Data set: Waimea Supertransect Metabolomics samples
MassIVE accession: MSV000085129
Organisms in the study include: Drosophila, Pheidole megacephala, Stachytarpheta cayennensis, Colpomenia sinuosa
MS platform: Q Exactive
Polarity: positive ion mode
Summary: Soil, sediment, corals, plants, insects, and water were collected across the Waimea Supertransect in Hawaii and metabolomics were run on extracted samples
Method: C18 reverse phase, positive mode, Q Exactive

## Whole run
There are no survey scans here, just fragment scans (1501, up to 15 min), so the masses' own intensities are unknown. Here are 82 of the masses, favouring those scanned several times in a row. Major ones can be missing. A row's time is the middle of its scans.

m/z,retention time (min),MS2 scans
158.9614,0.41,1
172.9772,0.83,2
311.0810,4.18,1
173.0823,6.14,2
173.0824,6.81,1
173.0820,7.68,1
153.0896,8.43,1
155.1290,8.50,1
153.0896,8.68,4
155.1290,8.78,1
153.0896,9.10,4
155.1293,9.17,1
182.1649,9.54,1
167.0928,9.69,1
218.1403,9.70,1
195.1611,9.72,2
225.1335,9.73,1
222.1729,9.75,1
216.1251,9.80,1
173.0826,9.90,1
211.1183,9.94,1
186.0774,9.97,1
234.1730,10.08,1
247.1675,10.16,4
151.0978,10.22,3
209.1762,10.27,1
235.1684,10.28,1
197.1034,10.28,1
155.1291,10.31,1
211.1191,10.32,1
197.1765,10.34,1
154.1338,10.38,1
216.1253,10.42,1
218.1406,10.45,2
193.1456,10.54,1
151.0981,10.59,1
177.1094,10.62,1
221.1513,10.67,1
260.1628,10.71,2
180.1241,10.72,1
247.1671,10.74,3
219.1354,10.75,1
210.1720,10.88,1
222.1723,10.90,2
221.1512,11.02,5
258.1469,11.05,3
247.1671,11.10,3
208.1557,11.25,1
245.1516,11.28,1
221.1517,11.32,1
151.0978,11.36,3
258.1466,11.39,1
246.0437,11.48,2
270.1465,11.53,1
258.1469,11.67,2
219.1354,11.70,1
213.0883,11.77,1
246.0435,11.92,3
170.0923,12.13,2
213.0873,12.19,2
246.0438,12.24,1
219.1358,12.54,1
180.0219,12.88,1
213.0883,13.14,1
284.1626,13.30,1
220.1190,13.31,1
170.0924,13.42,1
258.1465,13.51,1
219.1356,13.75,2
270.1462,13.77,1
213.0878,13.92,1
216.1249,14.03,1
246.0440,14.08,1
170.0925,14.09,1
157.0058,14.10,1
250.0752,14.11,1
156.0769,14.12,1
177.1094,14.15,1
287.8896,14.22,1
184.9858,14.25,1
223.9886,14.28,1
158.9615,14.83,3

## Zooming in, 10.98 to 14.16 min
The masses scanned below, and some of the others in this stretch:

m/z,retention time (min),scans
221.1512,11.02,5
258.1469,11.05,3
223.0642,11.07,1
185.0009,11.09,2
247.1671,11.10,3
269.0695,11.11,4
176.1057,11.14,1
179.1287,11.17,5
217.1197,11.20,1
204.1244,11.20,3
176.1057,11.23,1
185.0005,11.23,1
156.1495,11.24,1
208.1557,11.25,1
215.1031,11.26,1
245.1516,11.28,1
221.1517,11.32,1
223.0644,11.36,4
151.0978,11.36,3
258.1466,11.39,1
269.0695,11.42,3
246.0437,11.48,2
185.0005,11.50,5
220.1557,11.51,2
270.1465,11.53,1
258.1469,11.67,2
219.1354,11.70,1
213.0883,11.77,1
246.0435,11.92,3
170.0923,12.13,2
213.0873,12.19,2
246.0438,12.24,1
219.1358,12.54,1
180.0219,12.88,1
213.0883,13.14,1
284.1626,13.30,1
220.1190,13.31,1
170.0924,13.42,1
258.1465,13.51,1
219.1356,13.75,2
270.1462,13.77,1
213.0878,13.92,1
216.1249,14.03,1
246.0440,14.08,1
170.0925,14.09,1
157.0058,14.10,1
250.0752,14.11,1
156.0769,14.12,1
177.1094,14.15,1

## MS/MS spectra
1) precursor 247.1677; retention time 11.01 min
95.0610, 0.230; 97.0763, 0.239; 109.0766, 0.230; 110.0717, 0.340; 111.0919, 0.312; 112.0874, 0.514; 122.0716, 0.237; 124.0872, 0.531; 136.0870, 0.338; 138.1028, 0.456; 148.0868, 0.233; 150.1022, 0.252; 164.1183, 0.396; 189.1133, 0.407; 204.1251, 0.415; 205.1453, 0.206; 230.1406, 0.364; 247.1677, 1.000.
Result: Tentative composition C12H19N6+. Estimated probability 0.75.
Assigned peaks: 95.0610 C5H7N2+ (loss of C7H12N4); 97.0763 C5H9N2+ (loss of C7H10N4); 109.0766 C6H9N2+ (loss of C6H10N4); 110.0717 C5H8N3+ (loss of C7H11N3); 111.0919 C6H11N2+ (loss of C6H8N4); 112.0874 C5H10N3+ (loss of C7H9N3); 138.1028 C7H12N3+ (loss of C5H7N3); 148.0868 C8H10N3+ (loss of C4H9N3); 150.1022 C8H12N3+ (loss of C4H7N3); 164.1183 C9H14N3+ (loss of C3H5N3); 189.1133 C10H13N4+ (loss of C2H6N2); 204.1251 C10H14N5+ (loss of C2H5N); 205.1453 C11H17N4+ (loss of CH2N2); 230.1406 C12H16N5+ (loss of NH3); 247.1677 C12H19N6+ precursor

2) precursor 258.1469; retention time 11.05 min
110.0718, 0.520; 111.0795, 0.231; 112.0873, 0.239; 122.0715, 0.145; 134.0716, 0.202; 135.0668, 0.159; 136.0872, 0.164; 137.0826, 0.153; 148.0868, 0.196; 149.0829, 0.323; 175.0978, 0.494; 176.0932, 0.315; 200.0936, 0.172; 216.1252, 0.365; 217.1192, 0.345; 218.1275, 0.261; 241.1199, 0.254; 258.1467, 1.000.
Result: Tentative composition C12H16N7+. Estimated probability 0.73.
Assigned peaks: 110.0718 C5H8N3+ (loss of C7H8N4); 112.0873 C5H10N3+ (loss of C7H6N4); 135.0668 C6H7N4+ (loss of C6H9N3); 148.0868 C8H10N3+ (loss of C4H6N4); 149.0829 C7H9N4+ (loss of C5H7N3); 175.0978 C9H11N4+ (loss of C3H5N3); 176.0932 C8H10N5+ (loss of C4H6N2); 200.0936 C10H10N5+ (loss of C2H6N2); 216.1252 C11H14N5+ (loss of CH2N2); 217.1192 C10H13N6+ (loss of C2H3N); 218.1275 C10H14N6+•; 241.1199 C12H13N6+ (loss of NH3); 258.1467 C12H16N7+ precursor

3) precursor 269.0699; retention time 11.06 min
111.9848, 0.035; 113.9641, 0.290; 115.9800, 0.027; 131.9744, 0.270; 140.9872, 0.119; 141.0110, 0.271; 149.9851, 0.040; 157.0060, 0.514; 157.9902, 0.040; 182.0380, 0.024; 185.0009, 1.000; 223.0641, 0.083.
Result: Reads as iron adduct ion (FeC9H17N4O2+). Estimated probability 0.64.

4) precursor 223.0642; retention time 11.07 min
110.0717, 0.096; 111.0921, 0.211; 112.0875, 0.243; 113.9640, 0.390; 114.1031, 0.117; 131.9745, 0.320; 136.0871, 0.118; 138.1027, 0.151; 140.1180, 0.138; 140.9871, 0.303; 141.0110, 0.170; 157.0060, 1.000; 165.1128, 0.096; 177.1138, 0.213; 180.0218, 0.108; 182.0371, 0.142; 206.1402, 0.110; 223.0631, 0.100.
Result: Reads as iron adduct ion (FeC8H18NONa+). Estimated probability 0.90.

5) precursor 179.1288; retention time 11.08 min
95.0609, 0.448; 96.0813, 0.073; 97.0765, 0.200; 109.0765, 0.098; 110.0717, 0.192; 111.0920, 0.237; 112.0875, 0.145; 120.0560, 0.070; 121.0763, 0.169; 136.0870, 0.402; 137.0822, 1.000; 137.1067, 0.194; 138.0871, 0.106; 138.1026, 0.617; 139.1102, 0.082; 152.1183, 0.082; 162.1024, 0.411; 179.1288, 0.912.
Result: Composition C9H15N4+; not identified further. This scan alone may not settle the call. Estimated probability 0.92.
Assigned peaks: 95.0609 C5H7N2+ (loss of C4H8N2); 96.0813 C6H10N+ (loss of C3H5N3); 97.0765 C5H9N2+ (loss of C4H6N2); 109.0765 C6H9N2+ (loss of C3H6N2); 110.0717 C5H8N3+ (loss of C4H7N); 111.0920 C6H11N2+ (loss of C3H4N2); 112.0875 C5H10N3+ (loss of C4H5N); 121.0763 C7H9N2+ (loss of C2H6N2); 138.1026 C7H12N3+ (loss of C2H3N); 152.1183 C8H14N3+ (loss of HCN); 162.1024 C9H12N3+ (loss of NH3); 179.1288 C9H15N4+ precursor

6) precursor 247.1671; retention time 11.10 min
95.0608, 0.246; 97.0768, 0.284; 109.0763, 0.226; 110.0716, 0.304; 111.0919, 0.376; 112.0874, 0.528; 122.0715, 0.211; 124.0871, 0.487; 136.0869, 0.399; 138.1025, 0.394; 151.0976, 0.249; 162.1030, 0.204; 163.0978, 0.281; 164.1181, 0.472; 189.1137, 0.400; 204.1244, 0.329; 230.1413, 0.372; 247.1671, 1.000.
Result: Tentative composition C12H19N6+. This scan alone may not settle the call. Estimated probability 0.76.
Assigned peaks: 95.0608 C5H7N2+ (loss of C7H12N4); 97.0768 C5H9N2+ (loss of C7H10N4); 109.0763 C6H9N2+ (loss of C6H10N4); 110.0716 C5H8N3+ (loss of C7H11N3); 111.0919 C6H11N2+ (loss of C6H8N4); 112.0874 C5H10N3+ (loss of C7H9N3); 138.1025 C7H12N3+ (loss of C5H7N3); 151.0976 C7H11N4+ (loss of C5H8N2); 162.1030 C9H12N3+ (loss of C3H7N3); 163.0978 C8H11N4+ (loss of C4H8N2); 164.1181 C9H14N3+ (loss of C3H5N3); 189.1137 C10H13N4+ (loss of C2H6N2); 204.1244 C10H14N5+ (loss of C2H5N); 230.1413 C12H16N5+ (loss of NH3); 247.1671 C12H19N6+ precursor

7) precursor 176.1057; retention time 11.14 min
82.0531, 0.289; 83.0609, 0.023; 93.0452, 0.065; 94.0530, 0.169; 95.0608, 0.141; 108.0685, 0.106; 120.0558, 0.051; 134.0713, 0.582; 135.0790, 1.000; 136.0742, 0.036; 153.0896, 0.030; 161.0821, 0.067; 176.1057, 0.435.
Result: No formula scored well. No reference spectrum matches.

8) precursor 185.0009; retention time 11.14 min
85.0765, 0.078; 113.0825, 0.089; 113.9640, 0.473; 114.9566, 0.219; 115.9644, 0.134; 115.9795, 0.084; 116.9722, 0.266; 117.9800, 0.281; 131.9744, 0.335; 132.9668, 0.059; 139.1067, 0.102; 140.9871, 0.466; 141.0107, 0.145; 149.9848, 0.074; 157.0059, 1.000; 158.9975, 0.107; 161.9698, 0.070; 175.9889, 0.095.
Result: Reads as inorganic or metal-containing ion. Estimated probability 0.80.

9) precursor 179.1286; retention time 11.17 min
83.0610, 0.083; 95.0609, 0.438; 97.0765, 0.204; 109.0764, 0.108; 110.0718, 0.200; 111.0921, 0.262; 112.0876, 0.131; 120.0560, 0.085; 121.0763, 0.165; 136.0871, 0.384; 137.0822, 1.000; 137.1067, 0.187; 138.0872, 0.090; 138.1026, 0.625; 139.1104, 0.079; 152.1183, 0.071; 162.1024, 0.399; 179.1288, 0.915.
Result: Composition C9H15N4+; not identified further. This scan alone may not settle the call. Estimated probability 0.93.
Assigned peaks: 83.0610 C4H7N2+ (loss of C5H8N2); 95.0609 C5H7N2+ (loss of C4H8N2); 97.0765 C5H9N2+ (loss of C4H6N2); 109.0764 C6H9N2+ (loss of C3H6N2); 110.0718 C5H8N3+ (loss of C4H7N); 111.0921 C6H11N2+ (loss of C3H4N2); 112.0876 C5H10N3+ (loss of C4H5N); 121.0763 C7H9N2+ (loss of C2H6N2); 138.1026 C7H12N3+ (loss of C2H3N); 152.1183 C8H14N3+ (loss of HCN); 162.1024 C9H12N3+ (loss of NH3); 179.1288 C9H15N4+ precursor

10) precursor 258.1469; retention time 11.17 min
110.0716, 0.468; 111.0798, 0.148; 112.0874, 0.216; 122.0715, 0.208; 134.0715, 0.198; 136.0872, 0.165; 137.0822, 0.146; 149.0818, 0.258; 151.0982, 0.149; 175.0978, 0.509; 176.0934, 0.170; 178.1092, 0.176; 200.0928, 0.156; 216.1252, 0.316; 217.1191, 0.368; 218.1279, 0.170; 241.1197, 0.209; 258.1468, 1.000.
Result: Tentative composition C12H16N7+. This ion alone may not settle the call. Estimated probability 0.76.
Assigned peaks: 110.0716 C5H8N3+ (loss of C7H8N4); 112.0874 C5H10N3+ (loss of C7H6N4); 149.0818 C7H9N4+ (loss of C5H7N3); 151.0982 C7H11N4+ (loss of C5H5N3); 175.0978 C9H11N4+ (loss of C3H5N3); 176.0934 C8H10N5+ (loss of C4H6N2); 178.1092 C8H12N5+ (loss of C4H4N2); 200.0928 C10H10N5+ (loss of C2H6N2); 216.1252 C11H14N5+ (loss of CH2N2); 217.1191 C10H13N6+ (loss of C2H3N); 218.1279 C10H14N6+•; 241.1197 C12H13N6+ (loss of NH3); 258.1468 C12H16N7+ precursor

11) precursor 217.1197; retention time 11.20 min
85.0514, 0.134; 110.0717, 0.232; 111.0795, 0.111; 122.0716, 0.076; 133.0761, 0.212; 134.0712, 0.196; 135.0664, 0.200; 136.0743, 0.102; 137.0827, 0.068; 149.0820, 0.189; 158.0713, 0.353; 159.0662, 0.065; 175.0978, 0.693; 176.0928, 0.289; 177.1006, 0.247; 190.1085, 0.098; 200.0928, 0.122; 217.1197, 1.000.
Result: Tentative composition C10H13N6+. Estimated probability 0.81.
Assigned peaks: 110.0717 C5H8N3+ (loss of C5H5N3); 133.0761 C8H9N2+ (loss of C2H4N4); 135.0664 C6H7N4+ (loss of C4H6N2); 136.0743 C6H8N4+•; 149.0820 C7H9N4+ (loss of C3H4N2); 158.0713 C9H8N3+ (loss of CH5N3); 159.0662 C8H7N4+ (loss of C2H6N2); 175.0978 C9H11N4+ (loss of CH2N2); 176.0928 C8H10N5+ (loss of C2H3N); 177.1006 C8H11N5+•; 190.1085 C9H12N5+ (loss of HCN); 200.0928 C10H10N5+ (loss of NH3); 217.1197 C10H13N6+ precursor

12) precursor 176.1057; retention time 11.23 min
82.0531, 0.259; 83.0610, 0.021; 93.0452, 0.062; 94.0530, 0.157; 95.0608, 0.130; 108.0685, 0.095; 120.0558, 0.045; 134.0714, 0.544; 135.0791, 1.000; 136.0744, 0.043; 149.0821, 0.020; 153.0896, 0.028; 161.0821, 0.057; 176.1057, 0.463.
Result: No formula scored well. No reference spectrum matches.

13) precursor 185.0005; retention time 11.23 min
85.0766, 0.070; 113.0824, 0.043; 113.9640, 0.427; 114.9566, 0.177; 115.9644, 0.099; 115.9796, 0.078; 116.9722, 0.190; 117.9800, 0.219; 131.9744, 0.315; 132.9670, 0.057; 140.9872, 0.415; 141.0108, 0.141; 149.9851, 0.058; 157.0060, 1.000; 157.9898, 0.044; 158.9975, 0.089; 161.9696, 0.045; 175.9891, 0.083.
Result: Reads as inorganic or metal-containing ion. Estimated probability 0.80.

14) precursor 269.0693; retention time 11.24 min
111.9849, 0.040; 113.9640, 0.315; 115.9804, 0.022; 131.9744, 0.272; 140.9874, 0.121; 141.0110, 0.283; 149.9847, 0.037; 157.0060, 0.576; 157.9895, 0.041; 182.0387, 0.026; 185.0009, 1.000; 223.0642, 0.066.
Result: Reads as calcium adduct ion (CaC9H18O5Na+). Estimated probability 0.63.

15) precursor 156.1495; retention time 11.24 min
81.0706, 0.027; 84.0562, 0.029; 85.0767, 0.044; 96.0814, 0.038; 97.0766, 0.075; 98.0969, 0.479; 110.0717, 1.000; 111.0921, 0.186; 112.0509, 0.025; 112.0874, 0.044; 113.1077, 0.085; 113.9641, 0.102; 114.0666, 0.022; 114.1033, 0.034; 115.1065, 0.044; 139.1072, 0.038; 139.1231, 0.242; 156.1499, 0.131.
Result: Likely formula C8H17N3 ([M+H]+, ion C8H18N3+). Much of the strong signal is not assigned to this ion.

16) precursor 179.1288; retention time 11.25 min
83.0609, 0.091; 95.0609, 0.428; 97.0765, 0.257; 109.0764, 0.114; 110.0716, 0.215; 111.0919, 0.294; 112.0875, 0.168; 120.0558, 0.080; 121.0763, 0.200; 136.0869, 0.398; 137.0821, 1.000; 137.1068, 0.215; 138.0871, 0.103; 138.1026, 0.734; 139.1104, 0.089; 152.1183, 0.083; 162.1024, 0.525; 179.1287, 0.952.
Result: Composition C9H15N4+; not identified further. This scan alone may not settle the call. Estimated probability 0.93.
Assigned peaks: 83.0609 C4H7N2+ (loss of C5H8N2); 95.0609 C5H7N2+ (loss of C4H8N2); 97.0765 C5H9N2+ (loss of C4H6N2); 109.0764 C6H9N2+ (loss of C3H6N2); 110.0716 C5H8N3+ (loss of C4H7N); 111.0919 C6H11N2+ (loss of C3H4N2); 112.0875 C5H10N3+ (loss of C4H5N); 121.0763 C7H9N2+ (loss of C2H6N2); 137.1068 C8H13N2+ (loss of CH2N2); 138.1026 C7H12N3+ (loss of C2H3N); 152.1183 C8H14N3+ (loss of HCN); 162.1024 C9H12N3+ (loss of NH3); 179.1287 C9H15N4+ precursor

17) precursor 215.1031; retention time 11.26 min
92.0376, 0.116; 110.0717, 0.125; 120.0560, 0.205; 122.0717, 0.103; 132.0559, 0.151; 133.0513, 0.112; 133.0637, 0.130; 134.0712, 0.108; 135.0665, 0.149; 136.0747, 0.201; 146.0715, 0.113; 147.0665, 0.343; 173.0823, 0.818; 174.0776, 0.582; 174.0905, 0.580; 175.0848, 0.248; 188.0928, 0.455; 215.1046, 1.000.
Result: Losses from the precursor: HCN to 188.0928. Fragments with one fitting formula: 146.0715 C8H8N3+. Formula candidates: C10H11N6+, score 0.19. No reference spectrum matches.

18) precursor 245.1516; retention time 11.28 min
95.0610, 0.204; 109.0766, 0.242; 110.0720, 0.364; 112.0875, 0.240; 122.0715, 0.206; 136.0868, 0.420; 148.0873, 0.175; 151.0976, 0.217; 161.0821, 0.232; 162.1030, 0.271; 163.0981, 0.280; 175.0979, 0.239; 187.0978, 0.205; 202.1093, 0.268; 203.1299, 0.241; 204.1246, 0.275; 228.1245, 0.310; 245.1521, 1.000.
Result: Composition C12H17N6+; not identified further. This ion alone may not settle the call. Estimated probability 0.93.
Assigned peaks: 95.0610 C5H7N2+ (loss of C7H10N4); 109.0766 C6H9N2+ (loss of C6H8N4); 110.0720 C5H8N3+ (loss of C7H9N3); 112.0875 C5H10N3+ (loss of C7H7N3); 148.0873 C8H10N3+ (loss of C4H7N3); 151.0976 C7H11N4+ (loss of C5H6N2); 162.1030 C9H12N3+ (loss of C3H5N3); 163.0981 C8H11N4+ (loss of C4H6N2); 175.0979 C9H11N4+ (loss of C3H6N2); 187.0978 C10H11N4+ (loss of C2H6N2); 202.1093 C10H12N5+ (loss of C2H5N); 203.1299 C11H15N4+ (loss of CH2N2); 204.1246 C10H14N5+ (loss of C2H3N); 228.1245 C12H14N5+ (loss of NH3); 245.1521 C12H17N6+ precursor

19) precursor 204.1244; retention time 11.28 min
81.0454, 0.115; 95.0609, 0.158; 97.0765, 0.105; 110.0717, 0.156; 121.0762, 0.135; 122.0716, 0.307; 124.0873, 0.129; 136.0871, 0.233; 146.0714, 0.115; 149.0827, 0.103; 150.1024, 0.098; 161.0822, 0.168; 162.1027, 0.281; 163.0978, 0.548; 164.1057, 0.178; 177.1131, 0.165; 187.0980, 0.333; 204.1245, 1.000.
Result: Composition C10H14N5+; not identified further. This scan alone may not settle the call. Estimated probability 0.98.
Assigned peaks: 81.0454 C4H5N2+ (loss of C6H9N3); 95.0609 C5H7N2+ (loss of C5H7N3); 97.0765 C5H9N2+ (loss of C5H5N3); 110.0717 C5H8N3+ (loss of C5H6N2); 121.0762 C7H9N2+ (loss of C3H5N3); 146.0714 C8H8N3+ (loss of C2H6N2); 149.0827 C7H9N4+ (loss of C3H5N); 150.1024 C8H12N3+ (loss of C2H2N2); 162.1027 C9H12N3+ (loss of CH2N2); 163.0978 C8H11N4+ (loss of C2H3N); 164.1057 C8H12N4+•; 187.0980 C10H11N4+ (loss of NH3); 204.1245 C10H14N5+ precursor

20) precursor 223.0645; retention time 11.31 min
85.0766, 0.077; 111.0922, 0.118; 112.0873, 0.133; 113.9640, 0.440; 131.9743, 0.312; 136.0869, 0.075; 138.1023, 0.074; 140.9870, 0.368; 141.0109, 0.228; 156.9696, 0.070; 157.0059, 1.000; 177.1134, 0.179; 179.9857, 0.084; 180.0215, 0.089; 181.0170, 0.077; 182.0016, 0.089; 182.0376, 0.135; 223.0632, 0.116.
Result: Reads as iron adduct ion (FeC8H18NONa+). Estimated probability 0.91.

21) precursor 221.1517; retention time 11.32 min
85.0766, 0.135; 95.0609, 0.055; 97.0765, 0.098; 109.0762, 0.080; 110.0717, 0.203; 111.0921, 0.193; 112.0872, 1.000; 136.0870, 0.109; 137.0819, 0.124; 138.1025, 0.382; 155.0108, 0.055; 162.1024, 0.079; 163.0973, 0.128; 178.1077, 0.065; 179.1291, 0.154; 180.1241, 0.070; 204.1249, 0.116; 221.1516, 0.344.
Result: Likely formula C10H16N6 ([M+H]+, ion C10H17N6+). Estimated probability 0.84.
Assigned peaks: 85.0766 C4H9N2+ (loss of C6H8N4); 95.0609 C5H7N2+ (loss of C5H10N4); 97.0765 C5H9N2+ (loss of C5H8N4); 109.0762 C6H9N2+ (loss of C4H8N4); 110.0717 C5H8N3+ (loss of C5H9N3); 111.0921 C6H11N2+ (loss of C4H6N4); 112.0872 C5H10N3+ (loss of C5H7N3); 138.1025 C7H12N3+ (loss of C3H5N3); 162.1024 C9H12N3+ (loss of CH5N3); 163.0973 C8H11N4+ (loss of C2H6N2); 179.1291 C9H15N4+ (loss of CH2N2); 180.1241 C8H14N5+ (loss of C2H3N); 204.1249 C10H14N5+ (loss of NH3); 221.1516 C10H17N6+ precursor

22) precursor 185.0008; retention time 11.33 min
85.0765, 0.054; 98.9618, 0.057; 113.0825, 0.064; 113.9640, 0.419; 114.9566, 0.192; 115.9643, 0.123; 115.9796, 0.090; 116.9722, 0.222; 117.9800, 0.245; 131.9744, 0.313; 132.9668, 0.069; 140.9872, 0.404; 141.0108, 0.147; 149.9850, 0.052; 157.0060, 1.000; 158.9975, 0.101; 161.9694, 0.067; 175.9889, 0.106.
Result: Reads as inorganic or metal-containing ion. Estimated probability 0.80.

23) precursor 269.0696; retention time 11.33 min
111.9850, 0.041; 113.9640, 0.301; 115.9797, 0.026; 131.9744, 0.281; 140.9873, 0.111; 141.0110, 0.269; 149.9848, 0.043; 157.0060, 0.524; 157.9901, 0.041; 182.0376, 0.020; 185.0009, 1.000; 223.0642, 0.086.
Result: Reads as calcium adduct ion (CaC9H18O5Na+). Estimated probability 0.63.

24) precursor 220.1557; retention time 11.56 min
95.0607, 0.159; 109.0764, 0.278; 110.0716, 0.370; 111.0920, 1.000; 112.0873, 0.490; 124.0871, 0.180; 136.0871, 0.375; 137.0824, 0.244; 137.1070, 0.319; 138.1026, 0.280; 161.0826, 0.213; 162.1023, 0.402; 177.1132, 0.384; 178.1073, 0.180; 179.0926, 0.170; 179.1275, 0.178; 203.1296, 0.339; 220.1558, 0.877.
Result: Composition C11H18N5+; not identified further. This ion alone may not settle the call. Estimated probability 0.97.
Assigned peaks: 95.0607 C5H7N2+ (loss of C6H11N3); 109.0764 C6H9N2+ (loss of C5H9N3); 110.0716 C5H8N3+ (loss of C6H10N2); 111.0920 C6H11N2+ (loss of C5H7N3); 112.0873 C5H10N3+ (loss of C6H8N2); 137.1070 C8H13N2+ (loss of C3H5N3); 138.1026 C7H12N3+ (loss of C4H6N2); 162.1023 C9H12N3+ (loss of C2H6N2); 203.1296 C11H15N4+ (loss of NH3); 220.1558 C11H18N5+ precursor

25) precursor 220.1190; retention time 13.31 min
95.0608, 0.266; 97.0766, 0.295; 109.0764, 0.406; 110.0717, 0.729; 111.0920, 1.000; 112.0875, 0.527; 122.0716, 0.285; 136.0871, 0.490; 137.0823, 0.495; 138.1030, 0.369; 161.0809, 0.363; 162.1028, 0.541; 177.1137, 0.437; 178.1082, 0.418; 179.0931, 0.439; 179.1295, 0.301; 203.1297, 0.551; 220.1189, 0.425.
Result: Composition C10H14N5O+; not identified further. This ion alone may not settle the call. Estimated probability 0.91.
Assigned peaks: 95.0608 C5H7N2+ (loss of C5H7N3O); 97.0766 C5H9N2+ (loss of C5H5N3O); 109.0764 C6H9N2+ (loss of C4H5N3O); 110.0717 C5H8N3+ (loss of C5H6N2O); 111.0920 C6H11N2+ (loss of C4H3N3O); 112.0875 C5H10N3+ (loss of C5H4N2O); 138.1030 C7H12N3+ (loss of C3H2N2O); 162.1028 C9H12N3+ (loss of CH2N2O); 178.1082 C8H12N5+ (loss of C2H2O); 179.0931 C8H11N4O+ (loss of C2H3N); 220.1189 C10H14N5O+ precursor

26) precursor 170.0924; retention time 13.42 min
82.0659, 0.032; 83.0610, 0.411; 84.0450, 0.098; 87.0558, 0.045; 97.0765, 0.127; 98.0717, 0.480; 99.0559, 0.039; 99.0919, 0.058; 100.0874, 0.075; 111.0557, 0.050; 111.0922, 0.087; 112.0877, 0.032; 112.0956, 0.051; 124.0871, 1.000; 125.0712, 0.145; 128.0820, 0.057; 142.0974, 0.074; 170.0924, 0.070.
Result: Likely formula C7H11N3O2 ([M+H]+, ion C7H12N3O2+). Estimated probability 0.83.
Assigned peaks: 83.0610 C4H7N2+ (loss of C3H5NO2); 84.0450 C4H6NO+ (loss of C3H6N2O); 87.0558 C3H7N2O+ (loss of C4H5NO); 97.0765 C5H9N2+ (loss of C2H3NO2); 98.0717 C4H8N3+ (loss of C3H4O2); 99.0919 C5H11N2+ (loss of C2HNO2); 100.0874 C4H10N3+ (loss of C3H2O2); 111.0557 C5H7N2O+ (loss of C2H5NO); 111.0922 C6H11N2+ (loss of CHNO2); 125.0712 C6H9N2O+ (loss of CH3NO); 128.0820 C5H10N3O+ (loss of C2H2O); 142.0974 C6H12N3O+ (loss of CO); 170.0924 C7H12N3O2+ precursor

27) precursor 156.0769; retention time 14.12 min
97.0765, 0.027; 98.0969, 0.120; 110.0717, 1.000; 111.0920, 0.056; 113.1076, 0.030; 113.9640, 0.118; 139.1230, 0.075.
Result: Likely formula C6H9N3O2 ([M+H]+, ion C6H10N3O2+). Estimated probability 0.99.
Assigned peaks: 110.0717 C5H8N3+ (loss of CH2O2)
Structure candidates for C6H9N3O2 [M+H]+, most likely first: histidine, NC(Cc1c[nH]cn1)C(=O)O, p=29%; 2-(1H-imidazol-5-ylamino)propanoic acid, CC(Nc1cnc[nH]1)C(=O)O, p=8%; other, p=63%

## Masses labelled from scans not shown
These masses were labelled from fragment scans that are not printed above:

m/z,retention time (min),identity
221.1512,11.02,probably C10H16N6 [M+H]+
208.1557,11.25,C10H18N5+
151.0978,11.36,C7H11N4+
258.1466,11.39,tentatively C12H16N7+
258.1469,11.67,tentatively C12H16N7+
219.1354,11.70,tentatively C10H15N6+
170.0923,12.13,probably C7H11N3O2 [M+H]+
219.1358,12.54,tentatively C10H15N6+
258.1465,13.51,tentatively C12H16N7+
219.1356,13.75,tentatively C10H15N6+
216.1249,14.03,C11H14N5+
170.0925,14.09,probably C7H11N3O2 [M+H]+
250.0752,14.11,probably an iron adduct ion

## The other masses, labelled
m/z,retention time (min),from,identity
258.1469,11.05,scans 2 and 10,tentatively C12H16N7+
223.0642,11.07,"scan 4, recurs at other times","probably an iron adduct ion (perhaps background, or a peak's tail)"
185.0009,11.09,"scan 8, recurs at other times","probably an inorganic or metal-containing ion (perhaps background, or a peak's tail)"
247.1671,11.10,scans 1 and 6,tentatively C12H19N6+
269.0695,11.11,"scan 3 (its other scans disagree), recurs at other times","probably an iron adduct ion (perhaps background, or a peak's tail)"
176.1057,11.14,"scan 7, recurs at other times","no label (perhaps background, or a peak's tail)"
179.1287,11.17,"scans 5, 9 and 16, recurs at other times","probably C9H15N4+ (perhaps background, or a peak's tail)"
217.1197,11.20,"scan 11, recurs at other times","tentatively C10H13N6+ (perhaps background, or a peak's tail)"
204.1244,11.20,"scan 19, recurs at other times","probably C10H14N5+ (perhaps background, or a peak's tail)"
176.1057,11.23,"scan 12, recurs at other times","no label (perhaps background, or a peak's tail)"
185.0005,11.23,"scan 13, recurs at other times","probably an inorganic or metal-containing ion (perhaps background, or a peak's tail)"
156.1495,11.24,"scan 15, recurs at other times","probably C8H17N3 [M+H]+ (the spectrum may be mixed) (perhaps background, or a peak's tail)"
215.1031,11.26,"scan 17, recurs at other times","no label (perhaps background, or a peak's tail)"
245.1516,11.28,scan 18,probably C12H17N6+
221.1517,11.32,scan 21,probably C10H16N6 [M+H]+
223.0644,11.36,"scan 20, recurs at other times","probably an iron adduct ion (perhaps background, or a peak's tail)"
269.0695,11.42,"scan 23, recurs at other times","probably a calcium adduct ion (perhaps background, or a peak's tail)"
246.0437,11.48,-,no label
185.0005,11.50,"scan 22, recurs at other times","probably an inorganic or metal-containing ion (perhaps background, or a peak's tail)"
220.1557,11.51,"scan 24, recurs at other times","probably C11H18N5+ (perhaps background, or a peak's tail)"
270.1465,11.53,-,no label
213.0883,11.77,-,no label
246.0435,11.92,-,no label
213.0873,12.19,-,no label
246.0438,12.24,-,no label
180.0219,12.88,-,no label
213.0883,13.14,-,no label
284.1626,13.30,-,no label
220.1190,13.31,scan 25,probably C10H14N5O+
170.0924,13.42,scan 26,probably C7H11N3O2 [M+H]+
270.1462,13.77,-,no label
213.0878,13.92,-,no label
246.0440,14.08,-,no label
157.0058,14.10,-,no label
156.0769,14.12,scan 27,probably C6H9N3O2 [M+H]+
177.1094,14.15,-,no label